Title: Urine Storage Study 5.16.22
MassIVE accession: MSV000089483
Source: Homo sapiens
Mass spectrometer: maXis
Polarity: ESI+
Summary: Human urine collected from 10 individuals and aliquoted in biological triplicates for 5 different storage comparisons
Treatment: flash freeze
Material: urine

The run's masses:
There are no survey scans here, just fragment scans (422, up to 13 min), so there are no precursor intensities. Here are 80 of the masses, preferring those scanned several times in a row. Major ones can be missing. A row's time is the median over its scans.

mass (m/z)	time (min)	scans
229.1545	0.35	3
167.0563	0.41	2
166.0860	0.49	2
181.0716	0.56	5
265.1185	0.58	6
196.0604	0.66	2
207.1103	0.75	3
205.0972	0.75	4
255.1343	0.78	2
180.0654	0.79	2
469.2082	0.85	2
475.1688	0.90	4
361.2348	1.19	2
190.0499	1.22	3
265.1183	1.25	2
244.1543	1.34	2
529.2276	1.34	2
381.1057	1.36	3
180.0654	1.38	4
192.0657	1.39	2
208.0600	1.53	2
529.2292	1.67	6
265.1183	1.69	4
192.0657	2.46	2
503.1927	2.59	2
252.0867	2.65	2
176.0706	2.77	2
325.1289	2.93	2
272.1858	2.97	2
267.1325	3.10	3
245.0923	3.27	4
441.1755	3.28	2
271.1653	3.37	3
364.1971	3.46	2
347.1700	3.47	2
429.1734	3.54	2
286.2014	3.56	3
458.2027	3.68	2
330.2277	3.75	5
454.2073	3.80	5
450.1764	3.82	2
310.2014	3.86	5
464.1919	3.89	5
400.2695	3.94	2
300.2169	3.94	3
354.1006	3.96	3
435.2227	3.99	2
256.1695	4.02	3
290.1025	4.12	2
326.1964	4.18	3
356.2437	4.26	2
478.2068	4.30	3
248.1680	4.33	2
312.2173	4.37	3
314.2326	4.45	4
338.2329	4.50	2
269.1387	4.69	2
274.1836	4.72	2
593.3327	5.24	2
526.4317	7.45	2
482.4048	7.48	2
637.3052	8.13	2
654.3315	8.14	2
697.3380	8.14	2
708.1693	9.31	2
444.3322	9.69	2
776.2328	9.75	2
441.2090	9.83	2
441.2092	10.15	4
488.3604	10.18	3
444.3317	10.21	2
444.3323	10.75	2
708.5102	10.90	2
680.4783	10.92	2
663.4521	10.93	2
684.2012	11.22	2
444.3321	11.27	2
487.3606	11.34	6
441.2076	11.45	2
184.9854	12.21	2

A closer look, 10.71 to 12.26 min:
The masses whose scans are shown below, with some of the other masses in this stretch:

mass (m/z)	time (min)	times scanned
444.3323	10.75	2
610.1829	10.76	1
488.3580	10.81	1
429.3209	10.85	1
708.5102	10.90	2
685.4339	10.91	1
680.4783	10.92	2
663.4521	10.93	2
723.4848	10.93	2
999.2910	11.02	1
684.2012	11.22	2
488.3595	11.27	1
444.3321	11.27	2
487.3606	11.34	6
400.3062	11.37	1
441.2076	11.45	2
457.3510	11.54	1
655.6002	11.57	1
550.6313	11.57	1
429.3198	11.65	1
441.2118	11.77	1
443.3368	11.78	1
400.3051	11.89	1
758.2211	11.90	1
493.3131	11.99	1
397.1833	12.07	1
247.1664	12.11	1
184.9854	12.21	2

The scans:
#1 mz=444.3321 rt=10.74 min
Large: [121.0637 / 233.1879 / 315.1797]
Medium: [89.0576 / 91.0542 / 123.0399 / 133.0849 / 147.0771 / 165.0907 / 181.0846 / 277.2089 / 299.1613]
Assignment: C24H46NO6+; most likely C24H42O6 as [M+NH4]+. No structure assigned. A better scan would help confirm this.
Ranked candidates for C24H42O6 [M+NH4]+:
CC(C)(C)CC(C)(C)c1ccc(OCCOCCOCCOCCOCCO)cc1, p=0.24
CCCCCCCCc1ccc(OCCOCCOCCOCCOCCO)cc1, p=0.03
other, p=0.73
Peak formulas, by exact mass:
91.0542 C7H7+
121.0637 C8H9O+
165.0907 C10H13O2+
315.1797 C16H27O6+

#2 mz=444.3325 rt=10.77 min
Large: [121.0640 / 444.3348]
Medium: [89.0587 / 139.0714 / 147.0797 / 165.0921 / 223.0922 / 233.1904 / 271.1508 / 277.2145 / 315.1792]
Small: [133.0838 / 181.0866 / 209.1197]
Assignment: C24H46NO6+; most likely C24H42O6 as [M+NH4]+. No structure assigned. A better scan would help confirm this.
Ranked candidates for C24H42O6 [M+NH4]+:
CC(C)(C)CC(C)(C)c1ccc(OCCOCCOCCOCCOCCO)cc1, p=0.24
CCCCCCCCc1ccc(OCCOCCOCCOCCOCCO)cc1, p=0.03
other, p=0.73
Peak formulas, by exact mass:
121.0640 C8H9O+
147.0797 C10H11O+
181.0866 C10H13O3+
209.1197 C15H15N+•
233.1904 C16H25O+
315.1792 C16H27O6+
444.3348 C24H46NO6+ (precursor)

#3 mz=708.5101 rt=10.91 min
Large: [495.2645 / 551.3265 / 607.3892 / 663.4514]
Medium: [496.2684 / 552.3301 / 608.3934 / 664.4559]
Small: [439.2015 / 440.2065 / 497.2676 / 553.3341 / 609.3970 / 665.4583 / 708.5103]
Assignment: Tentative formulas, best first: C46H66N3O3+, score 0.14. Neutral losses: C2H7N to 663.4514.

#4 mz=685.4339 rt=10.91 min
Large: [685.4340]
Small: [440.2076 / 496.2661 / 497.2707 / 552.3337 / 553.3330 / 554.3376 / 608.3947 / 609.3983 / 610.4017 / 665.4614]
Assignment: Ion formula probably C42H63NaO4P+. This ion alone may not settle the call.

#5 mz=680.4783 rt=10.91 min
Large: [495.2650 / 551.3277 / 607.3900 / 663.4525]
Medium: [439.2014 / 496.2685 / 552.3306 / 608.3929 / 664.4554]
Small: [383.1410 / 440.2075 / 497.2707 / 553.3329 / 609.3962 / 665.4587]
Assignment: [M+NH4]+ of C42H63O4P, probably Tris(2,4-di-tert-butylphenyl)phosphate, CC(C)(C)c1ccc(OP(=O)(Oc2ccc(C(C)(C)C)cc2C(C)(C)C)Oc2ccc(C(C)(C)C)cc2C(C)(C)C)c(C(C)(C)C)c1.
Ranked candidates for C42H63O4P [M+NH4]+:
Tris(2,4-di-tert-butylphenyl)phosphate, CC(C)(C)c1ccc(OP(=O)(Oc2ccc(C(C)(C)C)cc2C(C)(C)C)Oc2ccc(C(C)(C)C)cc2C(C)(C)C)c(C(C)(C)C)c1, p=0.80
other, p=0.20
Peak formulas, by exact mass:
439.2014 C26H32O4P+
495.2650 C30H40O4P+
551.3277 C34H48O4P+
607.3900 C38H56O4P+
663.4525 C42H64O4P+

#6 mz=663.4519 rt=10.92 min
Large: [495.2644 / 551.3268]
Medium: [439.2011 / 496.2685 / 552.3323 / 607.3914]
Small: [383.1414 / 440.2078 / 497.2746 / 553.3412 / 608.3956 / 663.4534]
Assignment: Appears at about the same time as scan 5, and the two masses fit one molecule, C42H63O4P, as [M+NH4]+ there and [M+H]+ here. [M+H]+ of Tris(2,4-di-tert-butylphenyl)phosphate (C42H63O4P); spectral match. CC(C)(C)c1ccc(OP(=O)(Oc2ccc(C(C)(C)C)cc2C(C)(C)C)Oc2ccc(C(C)(C)C)cc2C(C)(C)C)c(C(C)(C)C)c1 Isomers are not excluded.
Peak formulas, by exact mass:
383.1414 C22H24O4P+
495.2644 C30H40O4P+
551.3268 C34H48O4P+
607.3914 C38H56O4P+
663.4534 C42H64O4P+ (precursor)

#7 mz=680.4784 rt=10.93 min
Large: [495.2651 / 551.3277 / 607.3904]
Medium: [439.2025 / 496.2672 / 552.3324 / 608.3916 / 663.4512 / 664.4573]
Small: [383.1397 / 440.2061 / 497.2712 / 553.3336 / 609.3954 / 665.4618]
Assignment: [M+NH4]+ of C42H63O4P, probably Tris(2,4-di-tert-butylphenyl)phosphate, CC(C)(C)c1ccc(OP(=O)(Oc2ccc(C(C)(C)C)cc2C(C)(C)C)Oc2ccc(C(C)(C)C)cc2C(C)(C)C)c(C(C)(C)C)c1.
Ranked candidates for C42H63O4P [M+NH4]+:
Tris(2,4-di-tert-butylphenyl)phosphate, CC(C)(C)c1ccc(OP(=O)(Oc2ccc(C(C)(C)C)cc2C(C)(C)C)Oc2ccc(C(C)(C)C)cc2C(C)(C)C)c(C(C)(C)C)c1, p=0.80
other, p=0.20
Peak formulas, by exact mass:
383.1397 C22H24O4P+
439.2025 C26H32O4P+
495.2651 C30H40O4P+
551.3277 C34H48O4P+
607.3904 C38H56O4P+
663.4512 C42H64O4P+

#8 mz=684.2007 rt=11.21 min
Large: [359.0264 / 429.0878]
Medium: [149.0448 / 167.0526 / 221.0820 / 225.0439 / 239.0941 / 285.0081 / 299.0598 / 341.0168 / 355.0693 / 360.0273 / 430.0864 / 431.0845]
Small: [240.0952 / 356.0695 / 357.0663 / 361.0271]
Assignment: Reads as siloxane background ion. A better scan would help confirm this.

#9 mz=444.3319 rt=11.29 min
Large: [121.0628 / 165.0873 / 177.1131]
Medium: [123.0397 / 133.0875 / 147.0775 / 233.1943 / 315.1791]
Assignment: Ion formula probably C24H46NO6+. This spectrum alone may not be enough to confirm it.

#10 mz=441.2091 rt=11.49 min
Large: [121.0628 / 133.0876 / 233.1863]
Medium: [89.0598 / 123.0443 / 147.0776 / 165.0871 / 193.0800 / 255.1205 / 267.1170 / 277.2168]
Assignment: C20H34NaO9+; most likely C20H34O9 as [M+Na]+. No structure assigned. A better scan would help confirm this.
Peak formulas, by exact mass:
89.0598 C4H9O2+
121.0628 C6H10NaO+
123.0443 C7H7O2+
147.0776 C8H12NaO+
233.1863 C14H26NaO+
255.1205 C11H20NaO5+
277.2168 C18H29O2+

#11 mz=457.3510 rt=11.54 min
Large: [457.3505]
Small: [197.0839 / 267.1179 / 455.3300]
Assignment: Ion formula probably C26H49O6+. A better scan would help confirm this.

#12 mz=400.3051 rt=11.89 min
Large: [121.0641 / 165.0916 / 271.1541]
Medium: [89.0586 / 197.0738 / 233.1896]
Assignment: [M+NH4]+ of C22H38O5; best candidate, uncertain: Triton X-45(n=4), CC(C)(C)CC(C)(C)c1ccc(OCCOCCOCCOCCO)cc1.
Ranked candidates for C22H38O5 [M+NH4]+:
Triton X-45(n=4), CC(C)(C)CC(C)(C)c1ccc(OCCOCCOCCOCCO)cc1, p=0.68
other, p=0.32
Peak formulas, by exact mass:
121.0641 C8H9O+
165.0916 C10H13O2+
271.1541 C14H23O5+

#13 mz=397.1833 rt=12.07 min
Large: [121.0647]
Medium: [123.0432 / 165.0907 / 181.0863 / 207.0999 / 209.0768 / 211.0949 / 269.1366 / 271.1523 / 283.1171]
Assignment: C18H30NaO8+; most likely C18H30O8 as [M+Na]+. No structure assigned. A better scan would help confirm this.
Peak formulas, by exact mass:
121.0647 C8H9O+
123.0432 C7H7O2+
165.0907 C10H13O2+
181.0863 C10H13O3+
207.0999 C10H16NaO3+
269.1366 C12H22NaO5+
283.1171 C14H19O6+

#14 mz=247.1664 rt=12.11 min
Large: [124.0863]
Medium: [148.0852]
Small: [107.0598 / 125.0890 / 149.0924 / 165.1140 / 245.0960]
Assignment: Ion formula probably C12H19N6+.
Peak formulas, by exact mass:
107.0598 C6H7N2+
124.0863 C6H10N3+
165.1140 C8H13N4+

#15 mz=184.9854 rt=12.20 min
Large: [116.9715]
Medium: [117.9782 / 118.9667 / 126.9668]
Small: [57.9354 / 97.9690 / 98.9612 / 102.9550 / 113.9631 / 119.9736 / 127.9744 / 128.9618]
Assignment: Reads as inorganic or metal-containing ion.

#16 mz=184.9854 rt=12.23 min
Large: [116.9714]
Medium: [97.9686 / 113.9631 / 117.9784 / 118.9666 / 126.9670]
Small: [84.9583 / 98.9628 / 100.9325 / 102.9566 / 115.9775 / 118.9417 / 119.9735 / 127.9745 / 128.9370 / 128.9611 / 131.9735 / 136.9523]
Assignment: Reads as inorganic or metal-containing ion.

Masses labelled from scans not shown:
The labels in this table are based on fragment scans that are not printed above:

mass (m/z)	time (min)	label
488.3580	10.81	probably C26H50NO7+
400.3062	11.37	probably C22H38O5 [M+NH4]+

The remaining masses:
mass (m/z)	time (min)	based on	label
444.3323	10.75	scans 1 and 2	probably C24H42O6 [M+NH4]+
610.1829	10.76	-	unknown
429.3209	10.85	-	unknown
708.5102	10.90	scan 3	unknown
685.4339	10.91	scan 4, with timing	probably [M+Na]+ of the molecule that gives 663.4521 (putatively Tris(2,4-di-tert-butylphenyl)phosphate), usually a lab contaminant
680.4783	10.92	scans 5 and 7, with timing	probably [M+NH4]+ of the molecule that gives 663.4521 (putatively Tris(2,4-di-tert-butylphenyl)phosphate), usually a lab contaminant
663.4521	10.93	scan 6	putatively Tris(2,4-di-tert-butylphenyl)phosphate, C42H63O4P [M+H]+, usually a lab contaminant
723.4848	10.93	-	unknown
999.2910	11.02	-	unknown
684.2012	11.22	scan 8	probably a siloxane background ion
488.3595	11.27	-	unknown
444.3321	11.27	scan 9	tentatively C24H46NO6+
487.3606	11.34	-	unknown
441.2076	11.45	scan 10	probably C20H34O9 [M+Na]+
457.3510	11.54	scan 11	tentatively C26H49O6+
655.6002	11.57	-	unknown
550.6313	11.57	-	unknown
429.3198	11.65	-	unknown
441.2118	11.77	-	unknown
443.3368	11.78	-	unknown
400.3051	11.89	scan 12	tentatively Triton X-45(n=4), C22H38O5 [M+NH4]+, usually a lab contaminant
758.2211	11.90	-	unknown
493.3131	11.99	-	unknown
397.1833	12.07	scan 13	probably C18H30O8 [M+Na]+
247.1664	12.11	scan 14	tentatively C12H19N6+
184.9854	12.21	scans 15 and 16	probably an inorganic or metal-containing ion

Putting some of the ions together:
- At 10.93 min, 3 masses probably come from one molecule, putatively Tris(2,4-di-tert-butylphenyl)phosphate (C42H63O4P), usually a lab contaminant: 663.4521 [M+H]+, 685.4339 [M+Na]+ and 680.4783 [M+NH4]+.